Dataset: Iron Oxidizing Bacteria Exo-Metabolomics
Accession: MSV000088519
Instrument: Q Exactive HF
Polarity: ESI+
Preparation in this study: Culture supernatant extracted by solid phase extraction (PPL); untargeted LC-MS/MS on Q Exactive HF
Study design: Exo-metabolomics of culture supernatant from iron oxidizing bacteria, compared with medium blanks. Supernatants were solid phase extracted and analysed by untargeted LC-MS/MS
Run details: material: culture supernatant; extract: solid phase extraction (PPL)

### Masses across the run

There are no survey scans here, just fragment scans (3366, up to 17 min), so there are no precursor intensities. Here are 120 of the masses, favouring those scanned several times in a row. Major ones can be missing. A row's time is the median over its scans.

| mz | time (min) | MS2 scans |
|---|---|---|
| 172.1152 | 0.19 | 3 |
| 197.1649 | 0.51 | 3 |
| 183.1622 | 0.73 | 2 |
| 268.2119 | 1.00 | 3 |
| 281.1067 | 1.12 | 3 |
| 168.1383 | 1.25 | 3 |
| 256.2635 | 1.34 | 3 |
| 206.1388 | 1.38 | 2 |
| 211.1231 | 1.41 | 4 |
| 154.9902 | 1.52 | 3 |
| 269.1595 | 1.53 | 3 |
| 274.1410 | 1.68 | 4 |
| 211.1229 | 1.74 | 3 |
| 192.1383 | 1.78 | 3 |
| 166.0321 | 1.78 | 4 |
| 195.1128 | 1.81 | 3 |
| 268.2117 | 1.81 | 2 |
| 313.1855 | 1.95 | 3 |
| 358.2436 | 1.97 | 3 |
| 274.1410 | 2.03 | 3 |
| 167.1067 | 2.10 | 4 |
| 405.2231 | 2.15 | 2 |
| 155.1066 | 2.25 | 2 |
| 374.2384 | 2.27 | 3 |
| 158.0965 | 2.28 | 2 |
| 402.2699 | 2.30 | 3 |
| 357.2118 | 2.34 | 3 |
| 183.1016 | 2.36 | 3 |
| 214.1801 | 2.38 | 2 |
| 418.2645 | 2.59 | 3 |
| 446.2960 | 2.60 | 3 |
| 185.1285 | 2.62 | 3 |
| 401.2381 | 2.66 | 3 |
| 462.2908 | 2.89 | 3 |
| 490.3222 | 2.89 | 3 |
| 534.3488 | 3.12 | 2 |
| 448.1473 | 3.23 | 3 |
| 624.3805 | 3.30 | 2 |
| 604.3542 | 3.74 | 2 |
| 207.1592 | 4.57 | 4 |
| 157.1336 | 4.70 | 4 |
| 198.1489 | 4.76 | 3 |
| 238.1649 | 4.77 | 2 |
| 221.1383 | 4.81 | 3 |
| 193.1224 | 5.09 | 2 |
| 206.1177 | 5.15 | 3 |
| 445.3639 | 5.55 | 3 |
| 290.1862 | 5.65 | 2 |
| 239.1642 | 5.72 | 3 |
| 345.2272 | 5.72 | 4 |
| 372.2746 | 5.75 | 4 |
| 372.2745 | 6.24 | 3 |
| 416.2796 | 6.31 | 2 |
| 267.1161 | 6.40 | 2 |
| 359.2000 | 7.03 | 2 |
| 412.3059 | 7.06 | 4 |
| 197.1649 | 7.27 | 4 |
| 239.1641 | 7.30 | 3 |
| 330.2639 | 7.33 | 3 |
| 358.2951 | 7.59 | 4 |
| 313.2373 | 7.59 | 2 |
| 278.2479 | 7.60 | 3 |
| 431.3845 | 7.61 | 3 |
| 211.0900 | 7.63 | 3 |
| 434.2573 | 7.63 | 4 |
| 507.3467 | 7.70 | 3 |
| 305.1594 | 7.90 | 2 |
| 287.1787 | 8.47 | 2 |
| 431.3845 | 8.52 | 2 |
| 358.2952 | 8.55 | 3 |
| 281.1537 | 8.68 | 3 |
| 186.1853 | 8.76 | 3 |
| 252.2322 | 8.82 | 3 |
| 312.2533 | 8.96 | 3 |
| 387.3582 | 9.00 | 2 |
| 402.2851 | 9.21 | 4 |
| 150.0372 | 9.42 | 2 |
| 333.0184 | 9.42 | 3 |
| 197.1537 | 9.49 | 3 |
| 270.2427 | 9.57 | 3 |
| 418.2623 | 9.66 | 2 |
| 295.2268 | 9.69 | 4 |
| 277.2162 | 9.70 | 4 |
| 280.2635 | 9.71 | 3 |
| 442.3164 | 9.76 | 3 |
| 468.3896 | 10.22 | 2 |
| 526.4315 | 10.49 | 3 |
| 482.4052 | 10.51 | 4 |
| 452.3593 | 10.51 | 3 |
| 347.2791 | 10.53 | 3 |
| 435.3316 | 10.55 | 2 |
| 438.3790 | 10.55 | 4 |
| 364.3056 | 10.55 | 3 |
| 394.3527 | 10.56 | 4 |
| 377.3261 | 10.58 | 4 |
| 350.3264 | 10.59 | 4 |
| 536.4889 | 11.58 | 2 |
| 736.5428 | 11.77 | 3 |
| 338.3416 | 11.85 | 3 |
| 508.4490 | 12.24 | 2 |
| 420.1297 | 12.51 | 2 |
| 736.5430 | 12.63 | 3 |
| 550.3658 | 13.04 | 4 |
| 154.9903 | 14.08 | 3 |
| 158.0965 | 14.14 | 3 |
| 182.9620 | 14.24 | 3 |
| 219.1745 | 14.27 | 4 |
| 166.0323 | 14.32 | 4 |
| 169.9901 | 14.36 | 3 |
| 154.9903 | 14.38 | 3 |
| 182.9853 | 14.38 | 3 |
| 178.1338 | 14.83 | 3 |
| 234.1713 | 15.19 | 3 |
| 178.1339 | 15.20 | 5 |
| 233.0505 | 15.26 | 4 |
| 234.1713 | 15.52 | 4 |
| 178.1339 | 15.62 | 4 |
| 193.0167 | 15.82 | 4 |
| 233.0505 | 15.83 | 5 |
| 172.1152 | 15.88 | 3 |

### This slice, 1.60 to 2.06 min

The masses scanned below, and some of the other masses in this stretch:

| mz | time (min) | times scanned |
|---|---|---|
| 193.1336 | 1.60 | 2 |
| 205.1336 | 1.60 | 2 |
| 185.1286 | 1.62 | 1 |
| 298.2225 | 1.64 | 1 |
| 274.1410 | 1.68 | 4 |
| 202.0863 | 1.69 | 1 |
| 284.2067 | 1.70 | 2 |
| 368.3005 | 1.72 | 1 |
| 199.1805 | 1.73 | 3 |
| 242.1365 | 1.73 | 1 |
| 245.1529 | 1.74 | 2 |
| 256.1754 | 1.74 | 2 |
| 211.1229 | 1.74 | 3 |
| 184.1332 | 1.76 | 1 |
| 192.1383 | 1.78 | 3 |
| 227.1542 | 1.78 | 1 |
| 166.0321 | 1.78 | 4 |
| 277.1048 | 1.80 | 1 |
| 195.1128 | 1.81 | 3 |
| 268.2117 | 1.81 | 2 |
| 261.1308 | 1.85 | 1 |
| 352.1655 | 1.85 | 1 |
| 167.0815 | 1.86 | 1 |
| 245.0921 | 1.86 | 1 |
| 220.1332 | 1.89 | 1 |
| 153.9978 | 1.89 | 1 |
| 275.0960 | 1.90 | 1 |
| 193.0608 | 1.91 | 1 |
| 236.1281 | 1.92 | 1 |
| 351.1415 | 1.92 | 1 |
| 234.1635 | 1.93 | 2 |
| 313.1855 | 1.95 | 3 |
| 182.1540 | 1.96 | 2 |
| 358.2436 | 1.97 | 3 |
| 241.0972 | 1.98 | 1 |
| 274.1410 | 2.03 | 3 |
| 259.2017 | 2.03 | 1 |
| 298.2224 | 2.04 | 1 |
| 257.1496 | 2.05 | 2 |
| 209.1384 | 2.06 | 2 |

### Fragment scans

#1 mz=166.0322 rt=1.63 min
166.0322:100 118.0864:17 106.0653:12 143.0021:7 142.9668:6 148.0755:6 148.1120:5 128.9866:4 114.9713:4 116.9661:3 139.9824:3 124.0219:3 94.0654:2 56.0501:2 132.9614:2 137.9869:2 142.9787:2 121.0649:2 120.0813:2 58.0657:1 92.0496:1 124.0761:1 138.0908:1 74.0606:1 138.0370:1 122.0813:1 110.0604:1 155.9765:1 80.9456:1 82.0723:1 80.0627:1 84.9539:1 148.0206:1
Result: Losses from the precursor: C2H2O to 124.0219. Small ions: 106.0653 C7H8N+, 94.0654 C6H8N+, 92.0496 C6H6N+. No formula scored well. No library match.

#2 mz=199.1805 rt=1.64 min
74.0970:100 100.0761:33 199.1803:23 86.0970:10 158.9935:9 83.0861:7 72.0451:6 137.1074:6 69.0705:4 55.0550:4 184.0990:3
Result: Likely formula C11H22N2O ([M+H]+, ion C11H23N2O+).
Chance of each structure for C11H22N2O [M+H]+:
- 3-cyclohexyl-1,1-diethylurea, CCN(CC)C(=O)NC1CCCCC1, p=20%
- none of these, p=80%
Annotated peaks:
- 69.0705 = C5H9+ loss of C6H14N2O
- 72.0451 = C3H6NO+ loss of C8H17N
- 74.0970 = C4H12N+ loss of C7H11NO
- 83.0861 = C6H11+ loss of C5H12N2O
- 86.0970 = C5H12N+ loss of C6H11NO
- 100.0761 = C5H10NO+ loss of C6H13N
- 137.1074 = C8H13N2+
- 199.1803 = C11H23N2O+ precursor

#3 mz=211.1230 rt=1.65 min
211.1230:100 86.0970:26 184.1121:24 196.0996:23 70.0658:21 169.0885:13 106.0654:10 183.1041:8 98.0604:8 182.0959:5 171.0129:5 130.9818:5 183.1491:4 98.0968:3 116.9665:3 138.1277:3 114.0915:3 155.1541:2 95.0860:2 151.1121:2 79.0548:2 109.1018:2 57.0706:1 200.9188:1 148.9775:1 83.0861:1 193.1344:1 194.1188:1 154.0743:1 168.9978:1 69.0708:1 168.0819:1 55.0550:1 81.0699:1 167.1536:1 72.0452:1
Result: Likely formula C14H14N2 ([M+H]+, ion C14H15N2+).
Chance of each structure for C14H14N2 [M+H]+:
- CN(c1ccccc1)c1ccc(C=N)cc1 (in silico), p=10%
- none of these, p=90%
Annotated peaks:
- 55.0550 = C4H7+ loss of C10H8N2
- 57.0706 = C4H9+ loss of C10H6N2
- 69.0708 = C5H9+ loss of C9H6N2
- 70.0658 = C4H8N+ loss of C10H7N
- 79.0548 = C6H7+ loss of C8H8N2
- 81.0699 = C6H9+ loss of C8H6N2
- 83.0861 = C6H11+ loss of C8H4N2
- 95.0860 = C7H11+ loss of C7H4N2
- 106.0654 = C7H8N+ loss of C7H7N
- 168.0819 = C12H10N+ loss of C2H5N
- 169.0885 = C12H11N+•
- 182.0959 = C13H12N+ loss of CH3N
- 183.1041 = C13H13N+•
- 184.1121 = C13H14N+ loss of HCN
- 196.0996 = C13H12N2+•
- 211.1230 = C14H15N2+ precursor

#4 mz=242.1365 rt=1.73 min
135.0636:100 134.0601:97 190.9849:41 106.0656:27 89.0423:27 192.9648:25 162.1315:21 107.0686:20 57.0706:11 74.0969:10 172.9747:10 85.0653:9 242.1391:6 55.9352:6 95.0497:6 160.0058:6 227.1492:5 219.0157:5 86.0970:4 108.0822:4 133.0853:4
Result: Tentative composition C10H21NNaO4+. Another ion of the same compound would help confirm this.

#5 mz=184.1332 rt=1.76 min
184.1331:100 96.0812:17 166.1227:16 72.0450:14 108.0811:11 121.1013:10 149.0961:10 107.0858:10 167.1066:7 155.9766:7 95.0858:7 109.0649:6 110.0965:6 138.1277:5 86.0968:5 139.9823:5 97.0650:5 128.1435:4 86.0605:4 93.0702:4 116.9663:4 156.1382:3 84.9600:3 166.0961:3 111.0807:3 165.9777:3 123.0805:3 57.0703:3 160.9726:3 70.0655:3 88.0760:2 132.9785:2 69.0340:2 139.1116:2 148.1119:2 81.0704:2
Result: Ion formula C10H18NO2+; adduct and structure open.
Annotated peaks:
- 57.0703 = C4H9+ loss of C6H9NO2
- 69.0340 = C4H5O+ loss of C6H13NO
- 70.0655 = C4H8N+ loss of C6H10O2
- 72.0450 = C3H6NO+ loss of C7H12O
- 81.0704 = C6H9+ loss of C4H9NO2
- 86.0605 = C4H8NO+ loss of C6H10O
- 86.0968 = C5H12N+ loss of C5H6O2
- 88.0760 = C4H10NO+ loss of C6H8O
- 93.0702 = C7H9+ loss of C3H9NO2
- 95.0858 = C7H11+ loss of C3H7NO2
- 96.0812 = C6H10N+ loss of C4H8O2
- 97.0650 = C6H9O+ loss of C4H9NO
- 107.0858 = C8H11+ loss of C2H7NO2
- 108.0811 = C7H10N+ loss of C3H8O2
- 109.0649 = C7H9O+ loss of C3H9NO
- 110.0965 = C7H12N+ loss of C3H6O2
- 111.0807 = C7H11O+ loss of C3H7NO
- 121.1013 = C9H13+ loss of CH5NO2
- 123.0805 = C8H11O+ loss of C2H7NO
- 128.1435 = C8H18N+ loss of C2O2
- 138.1277 = C9H16N+ loss of CH2O2
- 139.1116 = C9H15O+ loss of CH3NO
- 148.1119 = C10H14N+ loss of 2 H2O
- 149.0961 = C10H13O+ loss of H2O + NH3
- 156.1382 = C9H18NO+ loss of CO
- 166.1227 = C10H16NO+ loss of H2O
- 167.1066 = C10H15O2+ loss of NH3
- 184.1331 = C10H18NO2+ precursor

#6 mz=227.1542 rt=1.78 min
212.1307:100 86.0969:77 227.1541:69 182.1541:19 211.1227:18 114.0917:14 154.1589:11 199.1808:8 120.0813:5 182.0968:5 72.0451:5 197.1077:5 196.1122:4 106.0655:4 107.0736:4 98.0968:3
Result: Likely formula C15H18N2 ([M+H]+, ion C15H19N2+).
Chance of each structure for C15H18N2 [M+H]+:
- N-methyl-4-[[4-(methylamino)phenyl]methyl]aniline, CNc1ccc(Cc2ccc(NC)cc2)cc1, p=39%
- none of these, p=61%
Annotated peaks:
- 86.0969 = C5H12N+ loss of C10H7N
- 120.0813 = C8H10N+ loss of C7H9N
- 182.0968 = C13H12N+ loss of C2H7N
- 196.1122 = C14H14N+ loss of CH5N
- 197.1077 = C13H13N2+ loss of C2H6
- 211.1227 = C14H15N2+ loss of CH4
- 212.1307 = C14H16N2+•
- 227.1541 = C15H19N2+ precursor

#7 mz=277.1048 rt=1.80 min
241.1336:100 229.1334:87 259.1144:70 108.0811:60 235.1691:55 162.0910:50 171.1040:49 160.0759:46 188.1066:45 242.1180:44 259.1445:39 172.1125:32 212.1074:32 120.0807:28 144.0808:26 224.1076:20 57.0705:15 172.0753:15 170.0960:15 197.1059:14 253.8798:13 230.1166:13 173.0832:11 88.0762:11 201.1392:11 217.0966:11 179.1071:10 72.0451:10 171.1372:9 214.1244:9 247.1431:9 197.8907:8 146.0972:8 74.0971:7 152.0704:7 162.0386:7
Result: Small ions: 172.1125 C12H14N+, 146.0972 C10H12N+, 144.0808 C10H10N+, 120.0807 C8H10N+, 108.0811 C7H10N+, 88.0762 C4H10NO+, 74.0971 C4H12N+, 72.0451 C3H6NO+. No formula scored well. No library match.

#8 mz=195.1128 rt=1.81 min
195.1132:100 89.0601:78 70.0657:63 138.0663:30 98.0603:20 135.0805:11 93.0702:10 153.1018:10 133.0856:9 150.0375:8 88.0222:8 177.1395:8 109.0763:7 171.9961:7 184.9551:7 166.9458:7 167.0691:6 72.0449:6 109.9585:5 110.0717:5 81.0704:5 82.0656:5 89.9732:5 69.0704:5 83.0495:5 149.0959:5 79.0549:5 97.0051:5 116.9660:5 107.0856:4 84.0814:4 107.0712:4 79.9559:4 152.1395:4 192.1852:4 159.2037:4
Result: Likely formula C10H14N2O2 ([M+H]+, ion C10H15N2O2+).
Chance of each structure for C10H14N2O2 [M+H]+:
- O=C1C2CCCN2C(=O)C2CCCN12, p=15%
- none of these, p=85%
Annotated peaks:
- 69.0704 = C5H9+ loss of C5H6N2O2
- 70.0657 = C4H8N+ loss of C6H7NO2
- 72.0449 = C3H6NO+ loss of C7H9NO
- 79.0549 = C6H7+ loss of C4H8N2O2
- 81.0704 = C6H9+ loss of C4H6N2O2
- 82.0656 = C5H8N+ loss of C5H7NO2
- 83.0495 = C5H7O+ loss of C5H8N2O
- 84.0814 = C5H10N+ loss of C5H5NO2
- 93.0702 = C7H9+ loss of C3H6N2O2
- 98.0603 = C5H8NO+ loss of C5H7NO
- 107.0856 = C8H11+ loss of C2H4N2O2
- 109.0763 = C6H9N2+ loss of C4H6O2
- 135.0805 = C9H11O+ loss of CH4N2O
- 153.1018 = C8H13N2O+ loss of C2H2O
- 195.1132 = C10H15N2O2+ precursor

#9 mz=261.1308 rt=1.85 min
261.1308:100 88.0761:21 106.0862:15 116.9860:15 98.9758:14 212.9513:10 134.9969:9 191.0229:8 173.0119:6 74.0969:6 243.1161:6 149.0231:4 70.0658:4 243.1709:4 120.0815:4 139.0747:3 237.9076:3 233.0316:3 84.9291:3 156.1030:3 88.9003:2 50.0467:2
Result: Small ions: 106.0862 C4H12NO2+, 88.0761 C4H10NO+, 74.0969 C4H12N+. No formula scored well. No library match.

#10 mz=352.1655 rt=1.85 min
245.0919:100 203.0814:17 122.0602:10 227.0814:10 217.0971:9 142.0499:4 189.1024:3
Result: Likely formula C20H21N3O3 ([M+H]+, ion C20H22N3O3+).
Annotated peaks:
- 122.0602 = C7H8NO+
- 203.0814 = C11H11N2O2+ loss of C9H11NO
- 217.0971 = C12H13N2O2+ loss of C8H9NO
- 227.0814 = C13H11N2O2+ loss of C7H11NO
- 245.0919 = C13H13N2O3+ loss of C7H9N

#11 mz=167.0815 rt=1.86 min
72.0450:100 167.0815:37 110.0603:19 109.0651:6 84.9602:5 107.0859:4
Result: Likely formula C8H10N2O2 ([M+H]+, ion C8H11N2O2+).
Chance of each structure for C8H10N2O2 [M+H]+:
- pyridin-3-yl N,N-dimethylcarbamate, CN(C)C(=O)Oc1cccnc1, p=10%
- none of these, p=90%
Annotated peaks:
- 72.0450 = C3H6NO+ loss of C5H5NO
- 109.0651 = C7H9O+ loss of CH2N2O
- 110.0603 = C6H8NO+ loss of C2H3NO
- 167.0815 = C8H11N2O2+ precursor

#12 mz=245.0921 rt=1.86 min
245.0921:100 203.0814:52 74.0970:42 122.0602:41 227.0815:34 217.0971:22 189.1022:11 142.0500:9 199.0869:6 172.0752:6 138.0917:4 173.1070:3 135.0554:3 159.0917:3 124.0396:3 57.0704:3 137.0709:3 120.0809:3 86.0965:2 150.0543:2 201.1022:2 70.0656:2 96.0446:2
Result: Ion formula C13H13N2O3+; adduct and structure open.
Annotated peaks:
- 120.0809 = C8H10N+ loss of C5H3NO3
- 122.0602 = C7H8NO+ loss of C6H5NO2
- 124.0396 = C6H6NO2+ loss of C7H7NO
- 135.0554 = C7H7N2O+ loss of C6H6O2
- 137.0709 = C7H9N2O+ loss of C6H4O2
- 142.0500 = C6H8NO3+ loss of C7H5N
- 159.0917 = C10H11N2+ loss of C3H2O3
- 172.0752 = C11H10NO+ loss of C2H3NO2
- 173.1070 = C11H13N2+ loss of C2O3
- 189.1022 = C11H13N2O+ loss of C2O2
- 199.0869 = C12H11N2O+ loss of CH2O2
- 201.1022 = C12H13N2O+ loss of CO2
- 203.0814 = C11H11N2O2+ loss of C2H2O
- 217.0971 = C12H13N2O2+ loss of CO
- 227.0815 = C13H11N2O2+ loss of H2O
- 245.0921 = C13H13N2O3+ precursor

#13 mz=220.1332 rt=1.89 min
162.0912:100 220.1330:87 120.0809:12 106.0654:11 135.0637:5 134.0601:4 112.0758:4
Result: Likely formula C13H17NO2 ([M+H]+, ion C13H18NO2+).
Annotated peaks:
- 106.0654 = C7H8N+ loss of C6H10O2
- 120.0809 = C8H10N+ loss of C5H8O2
- 162.0912 = C10H12NO+ loss of C3H6O
- 220.1330 = C13H18NO2+ precursor

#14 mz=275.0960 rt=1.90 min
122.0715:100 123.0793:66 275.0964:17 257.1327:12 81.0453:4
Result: Small ions: 122.0715 C6H8N3+. Tentative formulas, best first: C13H15N4OS+, score 0.82. Top candidate: [M+H]+ of C13H14N4OS. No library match.

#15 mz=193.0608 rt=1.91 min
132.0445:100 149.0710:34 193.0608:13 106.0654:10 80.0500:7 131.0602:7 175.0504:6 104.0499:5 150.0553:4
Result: Ion formula C9H9N2O3+; adduct and structure open.
Annotated peaks:
- 80.0500 = C5H6N+ loss of C4H3NO3
- 104.0499 = C7H6N+ loss of C2H3NO3
- 106.0654 = C7H8N+ loss of C2HNO3
- 131.0602 = C8H7N2+ loss of CH2O3
- 132.0445 = C8H6NO+ loss of CH3NO2
- 149.0710 = C8H9N2O+ loss of CO2
- 175.0504 = C9H7N2O2+ loss of H2O
- 193.0608 = C9H9N2O3+ precursor

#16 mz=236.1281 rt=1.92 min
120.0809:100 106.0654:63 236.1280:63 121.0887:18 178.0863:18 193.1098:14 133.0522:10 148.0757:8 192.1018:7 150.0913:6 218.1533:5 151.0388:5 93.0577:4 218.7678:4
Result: Likely formula C13H17NO3 ([M+H]+, ion C13H18NO3+).
Annotated peaks:
- 106.0654 = C7H8N+ loss of C6H10O3
- 120.0809 = C8H10N+ loss of C5H8O3
- 121.0887 = C8H11N+•
- 148.0757 = C9H10NO+ loss of C4H8O2
- 150.0913 = C9H12NO+ loss of C4H6O2
- 151.0388 = C8H7O3+ loss of C5H11N
- 178.0863 = C10H12NO2+ loss of C3H6O
- 192.1018 = C11H14NO2+ loss of C2H4O
- 193.1098 = C11H15NO2+•
- 236.1280 = C13H18NO3+ precursor

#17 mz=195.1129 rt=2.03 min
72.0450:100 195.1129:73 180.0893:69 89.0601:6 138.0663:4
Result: Ion formula C10H15N2O2+; adduct and structure open.
Annotated peaks:
- 72.0450 = C3H6NO+ loss of C7H9NO
- 180.0893 = C9H12N2O2+•
- 195.1129 = C10H15N2O2+ precursor

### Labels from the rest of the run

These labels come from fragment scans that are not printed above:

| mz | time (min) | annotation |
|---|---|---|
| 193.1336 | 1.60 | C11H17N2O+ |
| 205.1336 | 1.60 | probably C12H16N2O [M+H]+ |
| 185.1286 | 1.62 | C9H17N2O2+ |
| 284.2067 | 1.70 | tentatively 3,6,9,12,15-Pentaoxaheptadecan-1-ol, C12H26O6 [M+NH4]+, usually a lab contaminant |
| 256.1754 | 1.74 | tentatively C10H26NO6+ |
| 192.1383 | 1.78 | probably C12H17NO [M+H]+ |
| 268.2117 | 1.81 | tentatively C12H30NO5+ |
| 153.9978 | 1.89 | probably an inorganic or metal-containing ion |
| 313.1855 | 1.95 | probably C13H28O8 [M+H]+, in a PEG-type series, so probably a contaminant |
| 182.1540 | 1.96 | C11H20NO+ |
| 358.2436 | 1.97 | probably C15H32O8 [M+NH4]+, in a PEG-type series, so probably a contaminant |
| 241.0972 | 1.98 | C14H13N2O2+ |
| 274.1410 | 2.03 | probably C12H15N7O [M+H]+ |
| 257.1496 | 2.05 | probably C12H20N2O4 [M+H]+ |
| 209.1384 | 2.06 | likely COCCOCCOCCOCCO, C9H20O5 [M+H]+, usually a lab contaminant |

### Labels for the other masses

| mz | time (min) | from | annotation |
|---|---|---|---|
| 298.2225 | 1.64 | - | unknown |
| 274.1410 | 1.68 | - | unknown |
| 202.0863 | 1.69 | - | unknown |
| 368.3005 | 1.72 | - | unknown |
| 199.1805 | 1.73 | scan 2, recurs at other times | probably C11H22N2O [M+H]+ (perhaps background, or a peak's tail) |
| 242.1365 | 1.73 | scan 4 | tentatively C10H21NNaO4+ |
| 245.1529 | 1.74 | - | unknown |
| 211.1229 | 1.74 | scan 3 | probably C14H14N2 [M+H]+ |
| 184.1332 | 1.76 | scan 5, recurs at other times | C10H18NO2+ (perhaps background, or a peak's tail) |
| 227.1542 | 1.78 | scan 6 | probably C15H18N2 [M+H]+ |
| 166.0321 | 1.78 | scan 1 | unknown |
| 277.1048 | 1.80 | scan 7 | unknown |
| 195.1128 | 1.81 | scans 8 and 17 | probably C10H14N2O2 [M+H]+ |
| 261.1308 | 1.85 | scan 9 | unknown |
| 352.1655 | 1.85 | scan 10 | probably C20H21N3O3 [M+H]+ |
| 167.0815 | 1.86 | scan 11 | probably C8H10N2O2 [M+H]+ |
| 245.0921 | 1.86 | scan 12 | C13H13N2O3+ |
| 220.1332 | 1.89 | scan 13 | probably C13H17NO2 [M+H]+ |
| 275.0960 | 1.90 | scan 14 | unknown |
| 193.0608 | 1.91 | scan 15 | C9H9N2O3+ |
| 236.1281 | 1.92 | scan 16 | probably C13H17NO3 [M+H]+ |
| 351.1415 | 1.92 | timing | probably [M+K]+ of the molecule that gives 313.1855 (C13H28O8), in a PEG-type series, so probably a contaminant |
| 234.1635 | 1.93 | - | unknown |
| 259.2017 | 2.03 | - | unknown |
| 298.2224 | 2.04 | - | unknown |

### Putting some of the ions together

- At 1.95 min, 2 masses probably come from one molecule, C13H28O8, in a PEG-type series, so probably a contaminant: 313.1855 [M+H]+ and 351.1415 [M+K]+.